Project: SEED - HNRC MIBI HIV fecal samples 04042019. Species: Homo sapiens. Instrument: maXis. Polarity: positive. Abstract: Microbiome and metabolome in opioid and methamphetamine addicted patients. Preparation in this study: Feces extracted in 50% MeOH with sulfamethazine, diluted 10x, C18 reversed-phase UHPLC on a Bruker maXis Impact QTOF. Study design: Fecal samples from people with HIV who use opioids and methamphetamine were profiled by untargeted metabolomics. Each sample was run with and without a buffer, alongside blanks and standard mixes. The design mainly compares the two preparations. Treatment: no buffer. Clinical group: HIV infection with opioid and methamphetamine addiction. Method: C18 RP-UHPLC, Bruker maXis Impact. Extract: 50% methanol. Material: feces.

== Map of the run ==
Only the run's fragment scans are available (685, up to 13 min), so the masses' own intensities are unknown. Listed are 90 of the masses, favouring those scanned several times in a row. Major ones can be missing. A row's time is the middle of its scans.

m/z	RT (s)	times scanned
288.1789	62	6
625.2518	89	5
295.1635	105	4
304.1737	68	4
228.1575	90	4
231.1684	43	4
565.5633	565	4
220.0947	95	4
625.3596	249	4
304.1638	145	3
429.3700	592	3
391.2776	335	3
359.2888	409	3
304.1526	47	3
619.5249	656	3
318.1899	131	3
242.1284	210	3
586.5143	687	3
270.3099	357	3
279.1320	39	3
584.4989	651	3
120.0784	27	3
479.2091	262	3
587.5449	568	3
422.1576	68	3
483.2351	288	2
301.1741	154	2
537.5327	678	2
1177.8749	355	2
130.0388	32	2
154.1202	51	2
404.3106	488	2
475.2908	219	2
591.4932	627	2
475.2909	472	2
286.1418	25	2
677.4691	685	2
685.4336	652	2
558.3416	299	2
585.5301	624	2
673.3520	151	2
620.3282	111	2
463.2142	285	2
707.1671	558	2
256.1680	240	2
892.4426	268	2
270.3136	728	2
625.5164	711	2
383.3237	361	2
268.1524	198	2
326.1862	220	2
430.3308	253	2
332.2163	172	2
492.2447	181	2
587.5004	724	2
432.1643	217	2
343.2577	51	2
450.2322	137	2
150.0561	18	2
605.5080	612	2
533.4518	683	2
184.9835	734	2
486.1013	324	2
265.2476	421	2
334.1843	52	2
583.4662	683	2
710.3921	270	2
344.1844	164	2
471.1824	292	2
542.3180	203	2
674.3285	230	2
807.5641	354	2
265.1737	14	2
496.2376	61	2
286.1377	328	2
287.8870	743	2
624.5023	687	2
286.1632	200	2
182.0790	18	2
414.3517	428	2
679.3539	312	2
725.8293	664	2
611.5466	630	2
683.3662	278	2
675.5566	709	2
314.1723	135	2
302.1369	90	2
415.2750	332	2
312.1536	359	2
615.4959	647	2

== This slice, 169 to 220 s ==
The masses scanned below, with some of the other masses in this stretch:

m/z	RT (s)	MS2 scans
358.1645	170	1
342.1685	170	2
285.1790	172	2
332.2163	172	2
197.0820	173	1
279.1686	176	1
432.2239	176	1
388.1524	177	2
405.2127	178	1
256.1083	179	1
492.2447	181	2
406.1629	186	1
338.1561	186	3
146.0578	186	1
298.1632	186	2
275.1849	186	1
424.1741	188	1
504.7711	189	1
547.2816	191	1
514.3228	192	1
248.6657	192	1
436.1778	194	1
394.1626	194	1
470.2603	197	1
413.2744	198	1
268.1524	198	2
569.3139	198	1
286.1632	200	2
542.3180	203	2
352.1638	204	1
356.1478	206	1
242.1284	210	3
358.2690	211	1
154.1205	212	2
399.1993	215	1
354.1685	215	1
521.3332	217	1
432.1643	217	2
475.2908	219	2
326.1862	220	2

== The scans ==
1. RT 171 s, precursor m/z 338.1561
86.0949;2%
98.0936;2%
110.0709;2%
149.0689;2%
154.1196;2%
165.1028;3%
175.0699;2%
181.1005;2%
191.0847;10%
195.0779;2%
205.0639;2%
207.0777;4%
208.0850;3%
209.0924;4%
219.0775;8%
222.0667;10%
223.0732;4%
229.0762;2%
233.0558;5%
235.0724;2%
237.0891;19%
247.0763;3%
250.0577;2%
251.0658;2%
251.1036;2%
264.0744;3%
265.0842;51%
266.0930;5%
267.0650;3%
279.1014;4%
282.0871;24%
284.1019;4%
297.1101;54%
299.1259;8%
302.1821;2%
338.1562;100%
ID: Composition C15H25NNaO6+; not identified further. Another ion of the same compound would help confirm this. Much of the strong signal is not assigned to this ion.

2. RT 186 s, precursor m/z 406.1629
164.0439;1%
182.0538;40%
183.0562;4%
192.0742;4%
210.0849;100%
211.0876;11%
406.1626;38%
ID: Likely formula C19H24ClN5O3 ([M+H]+, ion C19H25ClN5O3+). Class: Diazinanes. A better scan would help confirm this.
Annotated peaks:
  406.1626: precursor
  210.0849: C9H12N3O3+
  192.0742: C9H10N3O2+
  182.0538: C7H8N3O3+
Structure candidates for C19H24ClN5O3 [M+H]+, most likely first:
  0.22 O=c1n(CCCN2CCN(c3cccc(Cl)c3)CC2)nc2n1C=CC(O)C2O
  0.78 something else

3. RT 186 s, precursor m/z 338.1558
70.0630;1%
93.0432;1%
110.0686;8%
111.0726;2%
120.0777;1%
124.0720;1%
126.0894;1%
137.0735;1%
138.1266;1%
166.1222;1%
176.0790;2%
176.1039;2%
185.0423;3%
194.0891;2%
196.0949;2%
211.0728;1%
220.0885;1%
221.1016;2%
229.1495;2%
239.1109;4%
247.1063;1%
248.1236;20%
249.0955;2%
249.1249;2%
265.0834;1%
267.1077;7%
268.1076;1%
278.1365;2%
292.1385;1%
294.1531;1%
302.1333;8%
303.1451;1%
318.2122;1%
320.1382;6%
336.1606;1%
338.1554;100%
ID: Likely formula C15H25NO6 ([M+Na]+, ion C15H25NNaO6+). A better scan would help confirm this.
Annotated peaks:
  338.1554: precursor
  221.1016: C9H17O6+
  176.1039: C9H15NNaO+
  166.1222: C10H16NO+
  120.0777: C6H11NNa+
  70.0630: C4H8N+

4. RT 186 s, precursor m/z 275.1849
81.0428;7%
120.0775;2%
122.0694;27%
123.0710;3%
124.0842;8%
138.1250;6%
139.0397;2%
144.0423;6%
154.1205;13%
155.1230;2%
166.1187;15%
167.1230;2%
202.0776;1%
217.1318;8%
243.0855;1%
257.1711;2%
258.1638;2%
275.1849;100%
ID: Tentative formulas, best first: C15H23N4O+ 0.46. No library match.

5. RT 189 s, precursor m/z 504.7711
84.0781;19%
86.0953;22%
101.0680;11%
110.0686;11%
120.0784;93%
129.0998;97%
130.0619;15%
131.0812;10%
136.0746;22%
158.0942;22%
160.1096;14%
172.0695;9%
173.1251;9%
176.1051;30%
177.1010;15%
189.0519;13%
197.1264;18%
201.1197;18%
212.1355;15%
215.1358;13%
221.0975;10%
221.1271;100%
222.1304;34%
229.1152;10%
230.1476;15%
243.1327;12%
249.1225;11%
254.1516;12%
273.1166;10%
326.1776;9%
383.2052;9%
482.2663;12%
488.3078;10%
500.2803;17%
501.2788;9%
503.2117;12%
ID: By mass alone: 86.0953 C5H12N+. Often a marker: 86.0953 (leucine or isoleucine immonium); isomers are possible. Formula: undetermined. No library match.

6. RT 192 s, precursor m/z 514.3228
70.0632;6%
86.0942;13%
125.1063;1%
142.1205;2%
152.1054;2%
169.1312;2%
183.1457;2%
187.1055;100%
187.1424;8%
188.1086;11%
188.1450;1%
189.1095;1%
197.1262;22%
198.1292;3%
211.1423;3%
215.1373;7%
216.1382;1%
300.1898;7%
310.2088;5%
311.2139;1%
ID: Best ion formula, uncertain: C24H44N5O7+.
Annotated peaks:
  300.1898: C14H26N3O4+
  215.1373: C10H19N2O3+
  197.1262: C10H17N2O2+
  187.1424: C9H19N2O2+
  187.1055: C8H15N2O3+
  86.0942: C5H12N+
  70.0632: C4H8N+

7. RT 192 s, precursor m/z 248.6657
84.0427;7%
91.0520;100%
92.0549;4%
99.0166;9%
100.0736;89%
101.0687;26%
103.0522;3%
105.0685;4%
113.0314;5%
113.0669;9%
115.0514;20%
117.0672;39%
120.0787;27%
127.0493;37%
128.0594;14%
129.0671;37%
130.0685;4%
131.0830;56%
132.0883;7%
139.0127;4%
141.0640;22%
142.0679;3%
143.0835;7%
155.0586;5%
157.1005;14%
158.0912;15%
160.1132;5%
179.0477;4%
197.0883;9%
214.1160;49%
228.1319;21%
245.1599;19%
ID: Formula: undetermined. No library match.

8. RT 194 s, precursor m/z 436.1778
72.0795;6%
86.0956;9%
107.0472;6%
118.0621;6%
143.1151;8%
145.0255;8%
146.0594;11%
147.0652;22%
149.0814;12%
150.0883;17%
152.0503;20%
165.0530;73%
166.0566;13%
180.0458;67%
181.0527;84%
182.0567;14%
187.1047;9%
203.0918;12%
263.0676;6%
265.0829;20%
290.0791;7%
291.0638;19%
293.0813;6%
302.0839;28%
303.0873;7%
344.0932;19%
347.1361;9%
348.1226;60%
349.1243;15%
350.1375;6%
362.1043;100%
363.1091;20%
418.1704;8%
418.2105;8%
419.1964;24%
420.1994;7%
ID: Best ion formula, uncertain: C22H30NO6S+.
Annotated peaks:
  362.1043: C18H20NO5S+ loss of C4H10O
  348.1226: C18H22NO4S+ loss of C4H8O2
  302.0839: C16H16NO3S+
  293.0813: C15H17O4S+
  291.0638: C15H15O4S+
  181.0527: C6H13O4S+
  180.0458: C9H10NOS+
  165.0530: C9H9O3+
  152.0503: C8H10NS+
  150.0883: C9H12NO+
  149.0814: C6H13O4+
  147.0652: C6H11O4+
  146.0594: C9H8NO+
  145.0255: C9H5O2+
  107.0472: C7H7O+
  86.0956: C5H12N+
  72.0795: C4H10N+

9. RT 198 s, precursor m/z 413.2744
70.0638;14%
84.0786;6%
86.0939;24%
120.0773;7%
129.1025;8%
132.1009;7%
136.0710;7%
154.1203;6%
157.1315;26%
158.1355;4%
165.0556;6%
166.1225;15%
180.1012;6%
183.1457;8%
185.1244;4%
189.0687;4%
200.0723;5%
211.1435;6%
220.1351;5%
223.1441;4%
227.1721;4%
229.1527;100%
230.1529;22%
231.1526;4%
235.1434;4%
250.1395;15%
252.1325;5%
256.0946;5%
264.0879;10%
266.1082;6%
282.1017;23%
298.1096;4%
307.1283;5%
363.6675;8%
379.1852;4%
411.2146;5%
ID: Likely formula C20H36N4O5 ([M+H]+, ion C20H37N4O5+).
Annotated peaks:
  252.1325: C12H18N3O3+
  235.1434: C13H19N2O2+
  229.1527: C11H21N2O3+
  227.1721: C12H23N2O2+
  211.1435: C11H19N2O2+
  189.0687: C15H9+
  183.1457: C10H19N2O+
  180.1012: C10H14NO2+
  166.1225: C10H16NO+
  157.1315: C8H17N2O+
  154.1203: C9H16NO+
  136.0710: C3H10N3O3+
  132.1009: C6H14NO2+
  129.1025: C6H13N2O+
  84.0786: C5H10N+
  70.0638: C4H8N+

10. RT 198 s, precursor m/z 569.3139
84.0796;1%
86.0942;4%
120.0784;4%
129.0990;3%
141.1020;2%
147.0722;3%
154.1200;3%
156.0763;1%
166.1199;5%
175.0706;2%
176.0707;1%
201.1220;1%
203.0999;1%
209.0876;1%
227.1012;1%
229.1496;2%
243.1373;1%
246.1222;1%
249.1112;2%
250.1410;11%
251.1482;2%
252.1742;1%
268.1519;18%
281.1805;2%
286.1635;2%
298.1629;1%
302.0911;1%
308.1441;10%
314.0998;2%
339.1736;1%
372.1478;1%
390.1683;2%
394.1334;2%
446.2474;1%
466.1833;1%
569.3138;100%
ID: Tentatively dodecaethylene glycol, OCCOCCOCCOCCOCCOCCOCCOCCOCCOCCOCCOCCO (C24H50O13, [M+Na]+). Another ion of the same compound would help confirm this.
Annotated peaks:
  569.3138: precursor
  251.1482: C11H23O6+
  249.1112: C14H17O4+
  243.1373: C16H19O2+

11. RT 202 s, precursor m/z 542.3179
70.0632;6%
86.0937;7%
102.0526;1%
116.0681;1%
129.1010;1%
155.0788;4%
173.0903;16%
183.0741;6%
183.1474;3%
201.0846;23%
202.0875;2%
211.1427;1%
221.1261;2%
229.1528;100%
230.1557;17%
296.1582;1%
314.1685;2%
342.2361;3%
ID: Likely formula C25H43N5O8 ([M+H]+, ion C25H44N5O8+).
Annotated peaks:
  229.1528: C11H21N2O3+
  201.0846: C8H13N2O4+
  183.0741: C8H11N2O3+
  173.0903: C7H13N2O3+
  70.0632: C4H8N+

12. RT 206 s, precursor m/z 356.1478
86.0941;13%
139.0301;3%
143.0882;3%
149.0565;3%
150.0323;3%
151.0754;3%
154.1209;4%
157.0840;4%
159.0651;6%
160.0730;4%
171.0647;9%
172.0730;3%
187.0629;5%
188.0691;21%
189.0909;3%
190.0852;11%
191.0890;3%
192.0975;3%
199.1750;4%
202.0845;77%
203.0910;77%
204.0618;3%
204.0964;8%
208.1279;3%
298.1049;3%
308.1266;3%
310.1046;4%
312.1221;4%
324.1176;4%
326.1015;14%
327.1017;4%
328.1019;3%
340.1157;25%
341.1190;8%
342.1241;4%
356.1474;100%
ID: Likely formula C20H21NO5 ([M+H]+, ion C20H22NO5+).
Annotated peaks:
  356.1474: precursor
  340.1157: C19H18NO5+ loss of CH4
  326.1015: C18H16NO5+ loss of C2H6
  324.1176: C19H18NO4+ loss of CH4O
  312.1221: C18H18NO4+ loss of C2H4O
  310.1046: C18H16NO4+ loss of C2H6O
  308.1266: C19H18NO3+ loss of CH4O2
  298.1049: C17H16NO4+ loss of C3H6O
  203.0910: C9H15O5+
  202.0845: C12H12NO2+
  190.0852: C11H12NO2+
  188.0691: C11H10NO2+
  172.0730: C11H10NO+
  171.0647: C8H11O4+
  160.0730: C10H10NO+
  159.0651: C7H11O4+
  157.0840: C8H13O3+
  154.1209: C9H16NO+
  86.0941: C5H12N+
Structure candidates for C20H21NO5 [M+H]+, most likely first:
  0.15 COc1cc2ccnc(Cc3ccc(OC)c(OC)c3O)c2cc1OC
  0.12 COc1cc(O)c(Cc2nccc3cc(OC)c(OC)cc23)cc1OC
  0.10 COc1ccc(Cc2c3cc(OC)c(OC)cc3cc[n+]2[O-])cc1OC
  0.04 1-[(3,4-dimethoxyphenoxy)methyl]-6,7-dimethoxyisoquinoline, COc1ccc(OCc2nccc3cc(OC)c(OC)cc23)cc1OC
  0.59 something else

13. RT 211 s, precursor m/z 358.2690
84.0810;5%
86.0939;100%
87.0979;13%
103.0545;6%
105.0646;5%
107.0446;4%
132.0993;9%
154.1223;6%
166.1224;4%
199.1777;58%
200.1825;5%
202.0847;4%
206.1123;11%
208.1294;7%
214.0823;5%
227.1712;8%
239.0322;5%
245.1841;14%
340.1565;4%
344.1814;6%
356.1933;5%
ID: Composition C18H36N3O4+; not identified further. Much of the strong signal is not assigned to this ion.

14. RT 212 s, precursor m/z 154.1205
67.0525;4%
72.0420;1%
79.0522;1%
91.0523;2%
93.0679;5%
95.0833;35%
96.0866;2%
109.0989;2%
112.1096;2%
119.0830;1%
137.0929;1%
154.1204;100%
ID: Composition C9H16NO+; not identified further. A better scan would help confirm this.
Annotated peaks:
  154.1204: precursor
  112.1096: C7H14N+ loss of C2H2O
  109.0989: C8H13+ loss of CH3NO
  95.0833: C7H11+ loss of C2H5NO
  93.0679: C7H9+ loss of C2H7NO
  91.0523: C7H7+
  67.0525: C5H7+ loss of C4H9NO

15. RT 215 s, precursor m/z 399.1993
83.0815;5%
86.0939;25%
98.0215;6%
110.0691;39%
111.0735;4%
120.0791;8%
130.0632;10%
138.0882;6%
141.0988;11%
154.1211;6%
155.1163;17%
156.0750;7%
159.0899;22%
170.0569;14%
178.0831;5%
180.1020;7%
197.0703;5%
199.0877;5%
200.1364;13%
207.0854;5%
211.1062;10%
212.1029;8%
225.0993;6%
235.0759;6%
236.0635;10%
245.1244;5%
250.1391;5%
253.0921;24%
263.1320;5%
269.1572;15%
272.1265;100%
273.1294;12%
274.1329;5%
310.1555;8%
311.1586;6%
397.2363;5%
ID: Tentative formulas, best first: C21H27N4O4+ 0.19. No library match.

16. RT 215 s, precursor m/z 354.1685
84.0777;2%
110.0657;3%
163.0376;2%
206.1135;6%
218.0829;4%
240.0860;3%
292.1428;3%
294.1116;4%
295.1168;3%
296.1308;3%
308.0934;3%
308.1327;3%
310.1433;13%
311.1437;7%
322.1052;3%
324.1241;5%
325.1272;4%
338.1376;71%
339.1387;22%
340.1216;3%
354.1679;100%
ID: Best ion formula, uncertain: C21H24NO4+.
Annotated peaks:
  354.1679: precursor
  338.1376: C20H20NO4+ loss of CH4
  310.1433: C19H20NO3+ loss of C2H4O
  294.1116: C18H16NO3+ loss of C3H8O

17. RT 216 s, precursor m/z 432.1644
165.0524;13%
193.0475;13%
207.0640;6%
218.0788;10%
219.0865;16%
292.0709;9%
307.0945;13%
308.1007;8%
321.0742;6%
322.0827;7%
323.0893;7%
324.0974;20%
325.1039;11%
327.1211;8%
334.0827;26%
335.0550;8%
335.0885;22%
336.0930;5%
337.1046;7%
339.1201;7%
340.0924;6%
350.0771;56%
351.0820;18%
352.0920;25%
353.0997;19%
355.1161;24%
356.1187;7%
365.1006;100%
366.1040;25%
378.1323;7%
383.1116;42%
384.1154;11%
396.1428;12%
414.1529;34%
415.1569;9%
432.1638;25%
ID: Tentatively Oxynarcotine, CNCCc1cc2c(c(OC)c1CC(=O)c1ccc(OC)c(OC)c1C(=O)O)OCO2 (C22H25NO8, [M+H]+). Class: Stilbenes.
Annotated peaks:
  432.1638: precursor
  414.1529: C22H24NO7+ loss of H2O
  396.1428: C22H22NO6+ loss of 2 H2O
  383.1116: C21H19O7+
  378.1323: C22H20NO5+ loss of 3 H2O
  365.1006: C21H17O6+
  355.1161: C20H19O6+ loss of C2H7NO2
  353.0997: C20H17O6+
  339.1201: C20H19O5+ loss of C2H7NO3
  337.1046: C20H17O5+
  335.0885: C20H15O5+
  327.1211: C19H19O5+
  325.1039: C19H17O5+
  323.0893: C19H15O5+
  321.0742: C19H13O5+
  307.0945: C19H15O4+
  219.0865: C9H15O6+
  218.0788: C12H12NO3+
  207.0640: C11H11O4+
  193.0475: C10H9O4+
  165.0524: C9H9O3+
Structure candidates for C22H25NO8 [M+H]+, most likely first:
  0.56 Oxynarcotine, CNCCc1cc2c(c(OC)c1CC(=O)c1ccc(OC)c(OC)c1C(=O)O)OCO2
  0.07 COc1ccc(C(O)C2c3c(cc4c(c3OC)OCO4)CCN2C)c(C(=O)O)c1OC
  0.37 something else

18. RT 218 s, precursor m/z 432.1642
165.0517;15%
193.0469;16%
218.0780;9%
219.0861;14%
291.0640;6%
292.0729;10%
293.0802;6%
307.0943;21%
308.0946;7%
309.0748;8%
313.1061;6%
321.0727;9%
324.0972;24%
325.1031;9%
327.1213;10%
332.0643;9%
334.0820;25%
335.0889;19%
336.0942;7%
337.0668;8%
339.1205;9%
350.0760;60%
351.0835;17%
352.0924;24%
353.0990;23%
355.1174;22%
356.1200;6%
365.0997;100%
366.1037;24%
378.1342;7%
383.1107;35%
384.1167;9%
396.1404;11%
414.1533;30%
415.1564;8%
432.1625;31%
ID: Tentatively Oxynarcotine, CNCCc1cc2c(c(OC)c1CC(=O)c1ccc(OC)c(OC)c1C(=O)O)OCO2 (C22H25NO8, [M+H]+). Class: Stilbenes.
Annotated peaks:
  432.1625: precursor
  414.1533: C22H24NO7+ loss of H2O
  396.1404: C22H22NO6+ loss of 2 H2O
  383.1107: C21H19O7+
  378.1342: C22H20NO5+ loss of 3 H2O
  365.0997: C21H17O6+
  355.1174: C20H19O6+ loss of C2H7NO2
  353.0990: C20H17O6+
  351.0835: C20H15O6+
  339.1205: C20H19O5+ loss of C2H7NO3
  337.0668: C19H13O6+
  335.0889: C20H15O5+
  327.1213: C19H19O5+
  321.0727: C19H13O5+
  313.1061: C18H17O5+
  307.0943: C19H15O4+
  219.0861: C9H15O6+
  218.0780: C12H12NO3+
  193.0469: C10H9O4+
  165.0517: C9H9O3+
Structure candidates for C22H25NO8 [M+H]+, most likely first:
  0.56 Oxynarcotine, CNCCc1cc2c(c(OC)c1CC(=O)c1ccc(OC)c(OC)c1C(=O)O)OCO2
  0.07 COc1ccc(C(O)C2c3c(cc4c(c3OC)OCO4)CCN2C)c(C(=O)O)c1OC
  0.37 something else

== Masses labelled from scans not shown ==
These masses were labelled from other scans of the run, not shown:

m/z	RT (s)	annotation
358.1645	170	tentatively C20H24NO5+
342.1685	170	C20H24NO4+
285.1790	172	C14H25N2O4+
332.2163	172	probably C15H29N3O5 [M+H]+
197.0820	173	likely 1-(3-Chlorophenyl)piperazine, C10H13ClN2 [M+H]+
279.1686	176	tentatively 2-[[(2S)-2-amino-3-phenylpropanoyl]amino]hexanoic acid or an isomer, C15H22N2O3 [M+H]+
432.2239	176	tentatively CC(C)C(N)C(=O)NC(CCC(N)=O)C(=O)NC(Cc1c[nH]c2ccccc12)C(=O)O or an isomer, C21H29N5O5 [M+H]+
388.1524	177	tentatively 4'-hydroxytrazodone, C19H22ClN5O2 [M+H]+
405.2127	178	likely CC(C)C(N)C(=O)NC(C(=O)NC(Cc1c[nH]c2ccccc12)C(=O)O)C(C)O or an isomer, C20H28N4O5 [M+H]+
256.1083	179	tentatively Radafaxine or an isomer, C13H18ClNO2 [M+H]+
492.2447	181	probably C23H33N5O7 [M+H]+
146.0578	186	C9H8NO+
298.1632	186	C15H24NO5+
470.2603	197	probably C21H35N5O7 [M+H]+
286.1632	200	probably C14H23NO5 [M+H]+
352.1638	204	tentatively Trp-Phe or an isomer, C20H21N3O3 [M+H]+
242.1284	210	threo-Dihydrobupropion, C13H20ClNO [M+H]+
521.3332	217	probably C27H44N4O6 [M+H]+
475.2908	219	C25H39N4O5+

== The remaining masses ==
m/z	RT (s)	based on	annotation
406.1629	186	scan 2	probably C19H24ClN5O3 [M+H]+
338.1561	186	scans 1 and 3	probably C15H25NO6 [M+Na]+
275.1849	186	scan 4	unlabelled
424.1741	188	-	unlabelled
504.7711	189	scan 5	unlabelled
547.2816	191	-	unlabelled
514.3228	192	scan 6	tentatively C24H44N5O7+
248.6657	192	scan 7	unlabelled
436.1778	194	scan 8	tentatively C22H30NO6S+
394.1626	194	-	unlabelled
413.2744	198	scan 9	probably C20H36N4O5 [M+H]+
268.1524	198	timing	probably [M+H-H2O]+ of the molecule that gives 286.1632 (C14H23NO5)
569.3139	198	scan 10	tentatively dodecaethylene glycol, C24H50O13 [M+Na]+, usually a lab contaminant
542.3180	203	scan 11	probably C25H43N5O8 [M+H]+
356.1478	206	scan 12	probably C20H21NO5 [M+H]+
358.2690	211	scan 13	probably C18H36N3O4+ (the spectrum may be mixed)
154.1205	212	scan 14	probably C9H16NO+
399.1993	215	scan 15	unlabelled
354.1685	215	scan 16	tentatively C21H24NO4+
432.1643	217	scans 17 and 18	tentatively Oxynarcotine, C22H25NO8 [M+H]+
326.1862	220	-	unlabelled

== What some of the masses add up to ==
- At 200 s, 2 masses probably come from one molecule, C14H23NO5: 286.1632 [M+H]+ and 268.1524 [M+H-H2O]+.